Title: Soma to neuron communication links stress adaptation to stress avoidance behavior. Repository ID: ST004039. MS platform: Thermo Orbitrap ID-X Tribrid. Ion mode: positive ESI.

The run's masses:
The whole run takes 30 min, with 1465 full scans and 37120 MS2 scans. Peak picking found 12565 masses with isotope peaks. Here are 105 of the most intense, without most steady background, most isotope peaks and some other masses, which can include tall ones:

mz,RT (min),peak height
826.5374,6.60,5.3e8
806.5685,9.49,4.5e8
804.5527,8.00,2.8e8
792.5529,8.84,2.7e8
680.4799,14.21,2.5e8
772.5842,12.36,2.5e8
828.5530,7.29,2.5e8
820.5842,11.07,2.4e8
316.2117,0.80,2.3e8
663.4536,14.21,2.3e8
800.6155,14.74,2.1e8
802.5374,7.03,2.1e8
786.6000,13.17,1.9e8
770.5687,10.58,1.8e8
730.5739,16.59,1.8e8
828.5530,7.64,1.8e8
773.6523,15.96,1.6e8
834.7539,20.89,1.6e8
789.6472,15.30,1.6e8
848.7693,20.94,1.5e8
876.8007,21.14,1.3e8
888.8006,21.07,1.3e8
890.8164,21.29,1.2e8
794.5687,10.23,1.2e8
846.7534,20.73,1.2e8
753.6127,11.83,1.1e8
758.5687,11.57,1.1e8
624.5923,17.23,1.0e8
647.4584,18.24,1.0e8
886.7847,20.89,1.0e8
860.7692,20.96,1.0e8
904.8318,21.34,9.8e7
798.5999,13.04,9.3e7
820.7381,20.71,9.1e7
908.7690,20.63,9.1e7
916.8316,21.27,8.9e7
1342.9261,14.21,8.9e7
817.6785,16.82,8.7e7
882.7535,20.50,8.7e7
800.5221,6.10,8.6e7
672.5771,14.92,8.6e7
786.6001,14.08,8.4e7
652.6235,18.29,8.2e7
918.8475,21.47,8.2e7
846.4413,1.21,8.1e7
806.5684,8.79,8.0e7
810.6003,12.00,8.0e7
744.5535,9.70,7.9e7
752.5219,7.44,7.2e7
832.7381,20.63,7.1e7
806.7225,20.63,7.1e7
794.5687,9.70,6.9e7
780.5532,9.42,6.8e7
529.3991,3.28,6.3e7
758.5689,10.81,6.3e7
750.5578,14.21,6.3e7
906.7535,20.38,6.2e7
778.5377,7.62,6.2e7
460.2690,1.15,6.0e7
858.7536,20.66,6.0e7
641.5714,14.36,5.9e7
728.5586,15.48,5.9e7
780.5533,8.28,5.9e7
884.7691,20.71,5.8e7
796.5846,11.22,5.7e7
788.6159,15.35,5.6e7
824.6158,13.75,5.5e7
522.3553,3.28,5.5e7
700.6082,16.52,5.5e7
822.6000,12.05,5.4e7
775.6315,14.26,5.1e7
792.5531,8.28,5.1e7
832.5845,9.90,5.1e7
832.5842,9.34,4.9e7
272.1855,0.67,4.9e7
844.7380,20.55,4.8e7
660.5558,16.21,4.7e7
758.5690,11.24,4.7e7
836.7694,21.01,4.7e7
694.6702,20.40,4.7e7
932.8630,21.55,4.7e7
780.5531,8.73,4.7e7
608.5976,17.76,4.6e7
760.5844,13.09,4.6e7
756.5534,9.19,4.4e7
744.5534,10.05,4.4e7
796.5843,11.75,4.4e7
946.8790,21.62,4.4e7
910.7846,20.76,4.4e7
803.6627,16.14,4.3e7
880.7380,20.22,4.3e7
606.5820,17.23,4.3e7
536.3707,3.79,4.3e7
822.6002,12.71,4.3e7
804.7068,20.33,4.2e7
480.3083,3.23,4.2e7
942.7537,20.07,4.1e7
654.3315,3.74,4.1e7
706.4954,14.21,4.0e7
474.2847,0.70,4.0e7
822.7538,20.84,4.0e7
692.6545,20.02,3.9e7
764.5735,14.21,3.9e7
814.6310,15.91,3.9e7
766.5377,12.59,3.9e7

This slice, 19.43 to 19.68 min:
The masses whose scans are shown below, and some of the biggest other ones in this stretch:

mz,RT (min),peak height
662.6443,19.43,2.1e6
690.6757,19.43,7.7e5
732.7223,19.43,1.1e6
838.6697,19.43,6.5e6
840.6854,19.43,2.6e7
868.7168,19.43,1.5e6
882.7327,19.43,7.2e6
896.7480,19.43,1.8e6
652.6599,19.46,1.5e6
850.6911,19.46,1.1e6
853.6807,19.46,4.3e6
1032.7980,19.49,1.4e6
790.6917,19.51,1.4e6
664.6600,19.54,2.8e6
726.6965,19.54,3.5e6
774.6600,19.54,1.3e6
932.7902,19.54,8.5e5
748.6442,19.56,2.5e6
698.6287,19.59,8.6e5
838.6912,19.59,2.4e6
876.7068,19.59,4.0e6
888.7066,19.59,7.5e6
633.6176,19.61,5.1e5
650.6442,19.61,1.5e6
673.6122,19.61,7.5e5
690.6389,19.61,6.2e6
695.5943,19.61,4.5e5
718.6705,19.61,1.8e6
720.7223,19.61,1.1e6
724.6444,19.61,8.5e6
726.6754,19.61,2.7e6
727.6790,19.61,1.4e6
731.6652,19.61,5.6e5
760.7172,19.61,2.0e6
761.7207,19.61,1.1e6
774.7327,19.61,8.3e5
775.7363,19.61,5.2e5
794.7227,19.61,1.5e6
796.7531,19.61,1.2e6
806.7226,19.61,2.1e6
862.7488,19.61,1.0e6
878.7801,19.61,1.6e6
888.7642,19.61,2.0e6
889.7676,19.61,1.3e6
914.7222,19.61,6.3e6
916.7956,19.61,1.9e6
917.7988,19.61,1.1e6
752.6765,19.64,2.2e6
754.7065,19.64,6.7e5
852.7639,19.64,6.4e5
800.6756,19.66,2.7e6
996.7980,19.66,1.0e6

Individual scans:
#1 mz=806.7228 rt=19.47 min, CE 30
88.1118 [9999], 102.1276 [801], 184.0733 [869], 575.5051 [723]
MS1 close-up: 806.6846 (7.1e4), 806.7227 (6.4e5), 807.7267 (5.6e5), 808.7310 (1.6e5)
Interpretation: Ion formula C50H96NO6+; adduct and structure open. Estimated probability 0.94. Class: Glycerolipids.

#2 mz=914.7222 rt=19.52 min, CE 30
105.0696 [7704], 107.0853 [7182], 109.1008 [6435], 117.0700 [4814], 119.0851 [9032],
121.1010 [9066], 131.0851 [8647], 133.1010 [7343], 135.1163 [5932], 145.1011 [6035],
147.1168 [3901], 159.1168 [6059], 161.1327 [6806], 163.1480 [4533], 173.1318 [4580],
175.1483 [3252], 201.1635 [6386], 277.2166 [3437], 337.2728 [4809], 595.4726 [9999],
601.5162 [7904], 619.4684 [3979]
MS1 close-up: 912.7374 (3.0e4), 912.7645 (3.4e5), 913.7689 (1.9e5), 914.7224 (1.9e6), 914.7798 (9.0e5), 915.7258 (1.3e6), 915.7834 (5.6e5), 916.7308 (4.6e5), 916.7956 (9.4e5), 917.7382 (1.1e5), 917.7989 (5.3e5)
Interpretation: Ion formula C59H96NO6+; adduct and structure open. Estimated probability 1.00. Class: Glycerolipids.

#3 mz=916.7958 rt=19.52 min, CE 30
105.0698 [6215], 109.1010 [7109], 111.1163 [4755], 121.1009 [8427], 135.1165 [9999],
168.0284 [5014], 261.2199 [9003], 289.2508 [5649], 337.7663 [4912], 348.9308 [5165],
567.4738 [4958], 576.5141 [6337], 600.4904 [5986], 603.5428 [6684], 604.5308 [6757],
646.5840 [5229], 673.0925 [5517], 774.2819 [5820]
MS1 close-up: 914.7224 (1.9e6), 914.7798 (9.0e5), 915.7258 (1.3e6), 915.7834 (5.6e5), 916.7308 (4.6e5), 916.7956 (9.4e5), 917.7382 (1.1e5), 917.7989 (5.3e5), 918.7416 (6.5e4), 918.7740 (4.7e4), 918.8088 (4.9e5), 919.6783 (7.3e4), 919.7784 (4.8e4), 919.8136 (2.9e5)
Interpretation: Peaks explained: 261.2199 C18H29O+, 135.1165 C10H15+. Best ion formula, uncertain: C57H106NO7+. Estimated probability 0.53.

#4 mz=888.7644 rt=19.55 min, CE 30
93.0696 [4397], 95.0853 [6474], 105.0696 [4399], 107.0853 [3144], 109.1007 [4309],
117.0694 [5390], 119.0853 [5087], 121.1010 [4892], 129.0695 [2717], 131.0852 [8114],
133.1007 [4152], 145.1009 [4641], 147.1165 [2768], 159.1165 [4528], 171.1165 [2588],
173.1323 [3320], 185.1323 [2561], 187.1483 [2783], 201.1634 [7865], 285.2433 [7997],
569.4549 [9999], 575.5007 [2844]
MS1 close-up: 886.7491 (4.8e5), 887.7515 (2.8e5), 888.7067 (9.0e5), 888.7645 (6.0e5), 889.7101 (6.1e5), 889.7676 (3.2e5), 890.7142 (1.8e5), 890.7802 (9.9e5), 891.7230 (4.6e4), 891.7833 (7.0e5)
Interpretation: Assigned product ions: 201.1634 C15H21+, 131.0852 C10H11+, 121.1010 C9H13+, 119.0853 C9H11+, 117.0694 C9H9+, 95.0853 C7H11+. Best ion formula, uncertain: C55H102NO7+. Estimated probability 0.53. The spectrum may be mixed.

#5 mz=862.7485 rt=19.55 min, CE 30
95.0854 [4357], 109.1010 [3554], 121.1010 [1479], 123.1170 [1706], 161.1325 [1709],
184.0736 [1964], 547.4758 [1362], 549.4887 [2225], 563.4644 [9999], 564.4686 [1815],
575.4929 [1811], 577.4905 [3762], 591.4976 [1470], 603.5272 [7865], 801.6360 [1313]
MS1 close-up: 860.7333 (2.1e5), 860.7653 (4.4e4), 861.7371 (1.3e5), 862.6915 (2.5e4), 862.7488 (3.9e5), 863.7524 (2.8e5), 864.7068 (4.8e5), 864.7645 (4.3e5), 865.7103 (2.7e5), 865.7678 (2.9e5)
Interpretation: Best ion formula, uncertain: C53H100NO7+. A better scan would help confirm this. Estimated probability 0.81.

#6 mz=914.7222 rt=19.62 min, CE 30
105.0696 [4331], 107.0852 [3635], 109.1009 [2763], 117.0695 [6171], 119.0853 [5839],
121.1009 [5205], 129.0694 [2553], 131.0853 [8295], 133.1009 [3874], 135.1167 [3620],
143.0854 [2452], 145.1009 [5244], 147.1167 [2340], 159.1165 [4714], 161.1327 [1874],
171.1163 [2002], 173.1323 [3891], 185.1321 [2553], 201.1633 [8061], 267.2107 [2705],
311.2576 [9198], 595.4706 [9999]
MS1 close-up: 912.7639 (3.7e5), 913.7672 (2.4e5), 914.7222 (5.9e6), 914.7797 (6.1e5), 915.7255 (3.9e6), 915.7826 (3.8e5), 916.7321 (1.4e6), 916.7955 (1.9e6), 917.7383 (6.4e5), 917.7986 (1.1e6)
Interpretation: Assigned product ions: 595.4706 C39H63O4+, 311.2576 C19H35O3+, 131.0853 C10H11+. [M+NH4]+ of TG 56:11, C59H92O6 (rule-based lipid annotation). Only the total of carbons and double bonds is known.

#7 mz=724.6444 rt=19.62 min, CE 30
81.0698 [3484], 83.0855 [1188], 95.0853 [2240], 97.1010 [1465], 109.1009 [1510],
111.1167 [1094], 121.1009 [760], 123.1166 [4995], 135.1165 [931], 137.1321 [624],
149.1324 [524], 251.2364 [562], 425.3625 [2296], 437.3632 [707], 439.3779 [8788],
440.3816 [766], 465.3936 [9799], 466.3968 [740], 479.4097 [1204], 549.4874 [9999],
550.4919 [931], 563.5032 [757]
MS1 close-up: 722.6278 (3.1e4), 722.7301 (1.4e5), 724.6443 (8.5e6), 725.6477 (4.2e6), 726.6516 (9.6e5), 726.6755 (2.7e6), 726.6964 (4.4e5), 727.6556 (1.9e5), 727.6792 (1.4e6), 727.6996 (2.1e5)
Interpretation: Fragment formulas: 549.4874 C35H65O4+, 465.3936 C29H53O4+. Level 3: TG 41:1 | C44H82O6 | [M+NH4]+.

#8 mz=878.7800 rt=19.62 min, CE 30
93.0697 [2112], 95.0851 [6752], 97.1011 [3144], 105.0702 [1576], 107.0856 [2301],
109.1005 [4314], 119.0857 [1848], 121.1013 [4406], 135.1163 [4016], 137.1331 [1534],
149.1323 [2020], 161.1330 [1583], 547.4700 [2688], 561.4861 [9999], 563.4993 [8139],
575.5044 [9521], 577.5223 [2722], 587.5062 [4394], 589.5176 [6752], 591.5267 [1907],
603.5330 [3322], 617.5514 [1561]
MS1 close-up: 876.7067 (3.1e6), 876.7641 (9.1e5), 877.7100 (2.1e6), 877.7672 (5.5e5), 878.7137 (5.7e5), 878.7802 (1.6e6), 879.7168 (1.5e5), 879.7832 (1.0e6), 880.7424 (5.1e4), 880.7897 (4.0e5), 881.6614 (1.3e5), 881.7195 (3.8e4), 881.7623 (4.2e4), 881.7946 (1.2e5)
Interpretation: Assigned ions: 561.4861 C36H65O4+, 95.0851 C7H11+. Best ion formula, uncertain: C54H104NO7+.

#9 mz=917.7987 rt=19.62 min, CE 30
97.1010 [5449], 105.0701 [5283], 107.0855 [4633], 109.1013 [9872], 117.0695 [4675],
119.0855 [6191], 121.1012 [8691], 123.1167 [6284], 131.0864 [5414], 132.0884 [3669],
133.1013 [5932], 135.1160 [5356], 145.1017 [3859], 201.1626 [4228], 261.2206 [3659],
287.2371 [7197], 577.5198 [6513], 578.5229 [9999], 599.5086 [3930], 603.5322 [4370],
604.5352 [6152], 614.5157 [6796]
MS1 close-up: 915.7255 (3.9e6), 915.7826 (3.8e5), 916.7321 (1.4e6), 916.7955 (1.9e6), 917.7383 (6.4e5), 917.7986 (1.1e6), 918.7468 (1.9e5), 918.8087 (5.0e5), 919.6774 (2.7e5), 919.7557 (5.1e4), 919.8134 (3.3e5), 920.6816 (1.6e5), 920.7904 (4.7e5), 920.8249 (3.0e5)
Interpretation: Best ion formula, uncertain: C57H106NO7+. Estimated probability 0.74. Class: Glycerolipids. What was isolated is the M+1 isotope of that ion.

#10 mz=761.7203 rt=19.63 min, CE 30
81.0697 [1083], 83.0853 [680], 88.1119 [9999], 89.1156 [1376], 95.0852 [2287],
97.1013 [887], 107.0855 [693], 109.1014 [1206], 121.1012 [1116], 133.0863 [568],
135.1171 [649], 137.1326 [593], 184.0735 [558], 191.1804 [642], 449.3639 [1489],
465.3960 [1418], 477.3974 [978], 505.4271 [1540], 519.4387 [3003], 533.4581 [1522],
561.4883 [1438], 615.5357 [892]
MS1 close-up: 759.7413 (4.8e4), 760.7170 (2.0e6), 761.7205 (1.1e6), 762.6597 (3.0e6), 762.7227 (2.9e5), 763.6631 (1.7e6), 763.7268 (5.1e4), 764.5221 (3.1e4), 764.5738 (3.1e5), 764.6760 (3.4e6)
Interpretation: Low-mass fragments fit 121.1012 C9H13+, 109.1014 C8H13+, 95.0852 C7H11+, 88.1119 C5H14N+, 81.0697 C6H9+.

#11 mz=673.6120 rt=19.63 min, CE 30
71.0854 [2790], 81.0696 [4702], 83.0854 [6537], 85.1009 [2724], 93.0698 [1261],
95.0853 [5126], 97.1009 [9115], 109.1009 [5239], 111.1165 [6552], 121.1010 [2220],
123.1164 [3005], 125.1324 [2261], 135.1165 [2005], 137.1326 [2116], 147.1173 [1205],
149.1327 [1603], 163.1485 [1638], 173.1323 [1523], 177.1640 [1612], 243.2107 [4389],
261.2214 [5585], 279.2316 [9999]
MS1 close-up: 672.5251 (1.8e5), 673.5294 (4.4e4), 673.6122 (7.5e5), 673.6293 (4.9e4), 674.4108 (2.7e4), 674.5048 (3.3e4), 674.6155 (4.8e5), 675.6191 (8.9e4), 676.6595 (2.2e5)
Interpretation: Fragments: 279.2316 C18H31O2+, 111.1165 C8H15+, 97.1009 C7H13+, 83.0854 C6H11+. Best ion formula, uncertain: C44H81O4+. Estimated probability 0.89.

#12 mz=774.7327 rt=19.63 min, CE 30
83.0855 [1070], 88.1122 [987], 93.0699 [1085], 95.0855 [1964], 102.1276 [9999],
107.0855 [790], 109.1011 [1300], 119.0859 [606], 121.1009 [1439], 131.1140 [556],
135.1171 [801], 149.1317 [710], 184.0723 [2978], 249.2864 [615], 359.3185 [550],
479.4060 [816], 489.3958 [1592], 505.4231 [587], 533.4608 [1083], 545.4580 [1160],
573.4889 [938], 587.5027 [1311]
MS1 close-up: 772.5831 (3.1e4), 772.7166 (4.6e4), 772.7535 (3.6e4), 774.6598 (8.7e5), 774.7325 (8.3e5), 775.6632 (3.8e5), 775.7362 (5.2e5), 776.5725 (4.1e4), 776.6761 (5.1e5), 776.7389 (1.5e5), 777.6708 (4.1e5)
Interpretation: Low-mass fragments fit 121.1009 C9H13+, 109.1011 C8H13+, 102.1276 C6H16N+, 95.0855 C7H11+, 93.0699 C7H9+. The spectrum may be mixed.

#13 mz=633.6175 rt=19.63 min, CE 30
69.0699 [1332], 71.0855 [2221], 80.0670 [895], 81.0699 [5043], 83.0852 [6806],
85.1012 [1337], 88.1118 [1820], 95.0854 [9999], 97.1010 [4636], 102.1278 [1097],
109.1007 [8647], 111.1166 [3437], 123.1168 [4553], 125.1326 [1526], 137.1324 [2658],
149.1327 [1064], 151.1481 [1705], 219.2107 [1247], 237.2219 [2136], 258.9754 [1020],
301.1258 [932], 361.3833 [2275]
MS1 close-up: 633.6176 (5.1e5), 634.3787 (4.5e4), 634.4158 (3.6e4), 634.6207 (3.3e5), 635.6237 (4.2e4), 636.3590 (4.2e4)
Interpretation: Best ion formula, uncertain: C42H81O3+. This ion alone may not settle the call. Estimated probability 0.72.

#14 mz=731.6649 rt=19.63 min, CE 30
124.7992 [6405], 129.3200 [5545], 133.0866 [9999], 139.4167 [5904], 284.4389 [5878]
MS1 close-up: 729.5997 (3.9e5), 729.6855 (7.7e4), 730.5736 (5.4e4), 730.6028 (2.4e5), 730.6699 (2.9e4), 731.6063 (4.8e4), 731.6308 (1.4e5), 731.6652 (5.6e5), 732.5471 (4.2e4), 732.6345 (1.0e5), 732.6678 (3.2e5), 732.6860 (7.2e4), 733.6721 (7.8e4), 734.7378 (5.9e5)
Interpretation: Best ion formula, uncertain: C46H87N2O4+. This ion alone may not settle the call.

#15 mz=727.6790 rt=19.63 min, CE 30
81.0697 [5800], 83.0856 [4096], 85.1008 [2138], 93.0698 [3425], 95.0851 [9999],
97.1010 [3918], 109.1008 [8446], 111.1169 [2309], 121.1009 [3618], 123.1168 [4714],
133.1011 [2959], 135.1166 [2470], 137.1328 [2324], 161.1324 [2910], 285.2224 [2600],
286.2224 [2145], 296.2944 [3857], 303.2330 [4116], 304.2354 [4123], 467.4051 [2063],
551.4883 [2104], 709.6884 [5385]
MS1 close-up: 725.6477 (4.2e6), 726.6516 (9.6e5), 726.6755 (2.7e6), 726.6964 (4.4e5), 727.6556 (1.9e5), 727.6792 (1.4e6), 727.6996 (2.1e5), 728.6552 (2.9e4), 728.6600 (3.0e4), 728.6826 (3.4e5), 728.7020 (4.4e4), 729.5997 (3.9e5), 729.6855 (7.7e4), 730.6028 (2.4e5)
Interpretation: Low-mass fragments fit 123.1168 C9H15+, 109.1008 C8H13+, 95.0851 C7H11+, 83.0856 C6H11+, 81.0697 C6H9+. Ranked ion formulas (unconfirmed): C45H91O6+ 0.16.

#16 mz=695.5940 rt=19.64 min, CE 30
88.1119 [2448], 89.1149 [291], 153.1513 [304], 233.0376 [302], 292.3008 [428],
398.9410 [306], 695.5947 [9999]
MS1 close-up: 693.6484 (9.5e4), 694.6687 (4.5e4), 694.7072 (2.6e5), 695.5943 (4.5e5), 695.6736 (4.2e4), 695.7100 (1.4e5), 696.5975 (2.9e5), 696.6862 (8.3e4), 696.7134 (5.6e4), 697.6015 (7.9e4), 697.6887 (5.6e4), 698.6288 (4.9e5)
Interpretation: Best ion formula, uncertain: C44H80NaO4+. This ion alone may not settle the call.

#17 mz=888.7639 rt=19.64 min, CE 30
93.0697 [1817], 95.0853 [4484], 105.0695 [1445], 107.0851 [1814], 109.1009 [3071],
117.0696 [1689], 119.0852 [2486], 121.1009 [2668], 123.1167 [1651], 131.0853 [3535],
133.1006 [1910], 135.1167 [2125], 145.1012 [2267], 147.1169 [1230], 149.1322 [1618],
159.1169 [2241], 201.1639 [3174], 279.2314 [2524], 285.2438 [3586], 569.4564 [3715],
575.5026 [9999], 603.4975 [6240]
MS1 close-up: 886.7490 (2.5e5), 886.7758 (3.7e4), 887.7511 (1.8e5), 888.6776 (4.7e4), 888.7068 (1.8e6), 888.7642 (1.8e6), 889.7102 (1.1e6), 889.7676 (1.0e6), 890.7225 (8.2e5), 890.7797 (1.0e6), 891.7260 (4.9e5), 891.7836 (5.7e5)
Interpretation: Fragments: 603.4975 C38H67O5+, 575.5026 C37H67O4+. Best ion formula, uncertain: C55H102NO7+. Estimated probability 0.53. The spectrum may be mixed.

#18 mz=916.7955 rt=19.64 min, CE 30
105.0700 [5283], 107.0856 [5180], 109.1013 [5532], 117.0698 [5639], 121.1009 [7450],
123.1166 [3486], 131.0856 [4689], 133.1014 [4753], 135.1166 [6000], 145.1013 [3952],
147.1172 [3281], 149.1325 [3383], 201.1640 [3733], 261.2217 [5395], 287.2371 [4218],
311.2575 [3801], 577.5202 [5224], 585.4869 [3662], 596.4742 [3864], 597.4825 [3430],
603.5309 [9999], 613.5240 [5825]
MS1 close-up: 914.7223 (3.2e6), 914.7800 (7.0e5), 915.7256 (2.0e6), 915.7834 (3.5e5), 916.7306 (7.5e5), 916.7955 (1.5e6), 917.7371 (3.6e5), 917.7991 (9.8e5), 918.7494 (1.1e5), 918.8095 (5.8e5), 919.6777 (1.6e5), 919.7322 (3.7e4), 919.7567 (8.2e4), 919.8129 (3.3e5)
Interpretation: Best ion formula, uncertain: C57H106NO7+. A better scan would help confirm this. Estimated probability 0.72.

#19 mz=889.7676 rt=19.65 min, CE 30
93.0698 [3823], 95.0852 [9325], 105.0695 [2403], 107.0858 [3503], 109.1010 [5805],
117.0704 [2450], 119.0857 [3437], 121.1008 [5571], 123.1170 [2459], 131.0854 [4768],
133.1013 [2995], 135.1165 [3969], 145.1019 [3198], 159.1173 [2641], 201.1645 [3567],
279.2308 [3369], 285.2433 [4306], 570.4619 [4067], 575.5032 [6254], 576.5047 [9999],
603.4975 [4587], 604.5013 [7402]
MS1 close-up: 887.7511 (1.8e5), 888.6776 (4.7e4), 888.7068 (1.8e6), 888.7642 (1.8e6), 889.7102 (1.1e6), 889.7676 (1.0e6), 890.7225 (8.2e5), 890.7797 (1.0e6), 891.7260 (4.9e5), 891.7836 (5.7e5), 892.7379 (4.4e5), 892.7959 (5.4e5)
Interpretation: Best ion formula, uncertain: C55H102NO7+. Estimated probability 0.86. Class: Glycerolipids. What was isolated is the M+1 isotope of that ion. The spectrum may be mixed.

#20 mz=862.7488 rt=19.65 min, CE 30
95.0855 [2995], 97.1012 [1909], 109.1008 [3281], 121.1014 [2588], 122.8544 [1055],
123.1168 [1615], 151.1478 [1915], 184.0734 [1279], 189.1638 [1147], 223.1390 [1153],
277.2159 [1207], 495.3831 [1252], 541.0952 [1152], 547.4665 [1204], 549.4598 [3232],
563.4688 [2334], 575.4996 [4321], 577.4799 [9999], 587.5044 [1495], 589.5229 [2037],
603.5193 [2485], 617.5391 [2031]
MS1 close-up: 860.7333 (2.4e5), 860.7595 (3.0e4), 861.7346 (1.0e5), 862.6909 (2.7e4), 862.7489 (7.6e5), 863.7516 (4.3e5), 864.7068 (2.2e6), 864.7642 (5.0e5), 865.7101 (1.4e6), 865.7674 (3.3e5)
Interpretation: Best ion formula, uncertain: C53H100NO7+. A better scan would help confirm this. Estimated probability 0.81.

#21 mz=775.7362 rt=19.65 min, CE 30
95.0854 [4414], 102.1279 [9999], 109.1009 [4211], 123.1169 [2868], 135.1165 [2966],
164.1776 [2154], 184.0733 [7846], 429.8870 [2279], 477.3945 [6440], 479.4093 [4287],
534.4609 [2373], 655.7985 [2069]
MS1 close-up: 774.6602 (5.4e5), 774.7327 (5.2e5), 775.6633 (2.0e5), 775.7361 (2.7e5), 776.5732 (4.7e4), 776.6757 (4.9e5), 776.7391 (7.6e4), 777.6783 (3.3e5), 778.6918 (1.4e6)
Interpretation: Low-mass fragments fit 135.1165 C10H15+, 123.1169 C9H15+, 109.1009 C8H13+, 102.1279 C6H16N+, 95.0854 C7H11+.

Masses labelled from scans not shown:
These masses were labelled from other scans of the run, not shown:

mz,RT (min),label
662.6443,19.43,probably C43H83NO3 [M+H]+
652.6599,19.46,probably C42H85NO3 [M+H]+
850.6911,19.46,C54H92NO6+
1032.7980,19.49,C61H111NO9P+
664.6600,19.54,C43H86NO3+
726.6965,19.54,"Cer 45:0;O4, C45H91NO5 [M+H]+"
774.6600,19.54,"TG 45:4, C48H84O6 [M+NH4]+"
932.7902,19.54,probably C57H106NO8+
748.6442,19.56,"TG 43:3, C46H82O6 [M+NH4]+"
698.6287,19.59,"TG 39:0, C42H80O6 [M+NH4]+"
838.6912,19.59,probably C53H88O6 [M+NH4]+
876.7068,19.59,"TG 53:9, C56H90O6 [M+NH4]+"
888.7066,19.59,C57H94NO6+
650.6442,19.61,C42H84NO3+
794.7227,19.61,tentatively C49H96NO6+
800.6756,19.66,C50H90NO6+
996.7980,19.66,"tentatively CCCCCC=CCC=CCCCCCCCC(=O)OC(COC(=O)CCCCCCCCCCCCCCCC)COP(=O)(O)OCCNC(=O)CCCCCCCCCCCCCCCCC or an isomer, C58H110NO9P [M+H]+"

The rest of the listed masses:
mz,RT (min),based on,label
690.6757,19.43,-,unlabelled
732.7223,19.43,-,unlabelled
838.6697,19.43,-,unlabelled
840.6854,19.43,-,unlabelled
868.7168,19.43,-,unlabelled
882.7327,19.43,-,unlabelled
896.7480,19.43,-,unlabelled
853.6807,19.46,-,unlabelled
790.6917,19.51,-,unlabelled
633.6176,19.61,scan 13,tentatively C42H81O3+
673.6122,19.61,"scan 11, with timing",probably [M+H]+ of the molecule that gives 695.5943 (tentatively C44H80O4)
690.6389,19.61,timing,probably [M+NH4]+ of the molecule that gives 695.5943 (tentatively C44H80O4)
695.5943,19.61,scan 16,"tentatively C44H80NaO4+, which with 673.6122 and 690.6389 fits [M+Na]+ of C44H80O4"
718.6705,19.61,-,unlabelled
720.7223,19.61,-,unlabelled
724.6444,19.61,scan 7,"TG 41:1, C44H82O6 [M+NH4]+"
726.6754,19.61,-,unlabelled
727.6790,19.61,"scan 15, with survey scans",probably an isotope peak of 726.6754
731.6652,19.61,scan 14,tentatively C46H87N2O4+
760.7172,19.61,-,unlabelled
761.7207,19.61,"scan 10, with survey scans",probably an isotope peak of 760.7172
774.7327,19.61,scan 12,unlabelled
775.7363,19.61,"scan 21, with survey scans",probably an isotope peak of 774.7327
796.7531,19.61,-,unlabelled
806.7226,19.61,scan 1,C50H96NO6+
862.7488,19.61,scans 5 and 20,tentatively C53H100NO7+
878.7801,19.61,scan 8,tentatively C54H104NO7+
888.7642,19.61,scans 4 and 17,tentatively C55H102NO7+ (the spectrum may be mixed)
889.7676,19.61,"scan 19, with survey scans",probably an isotope peak of 888.7642
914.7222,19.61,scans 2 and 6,"TG 56:11, C59H92O6 [M+NH4]+"
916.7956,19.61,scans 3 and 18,tentatively C57H106NO7+
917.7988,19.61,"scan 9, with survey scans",probably an isotope peak of 916.7956
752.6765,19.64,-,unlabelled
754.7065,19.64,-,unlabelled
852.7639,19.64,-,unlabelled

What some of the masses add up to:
- At 19.61 min, 3 masses probably come from one molecule, C44H80O4: 695.5943 [M+Na]+, 673.6122 [M+H]+ and 690.6389 [M+NH4]+.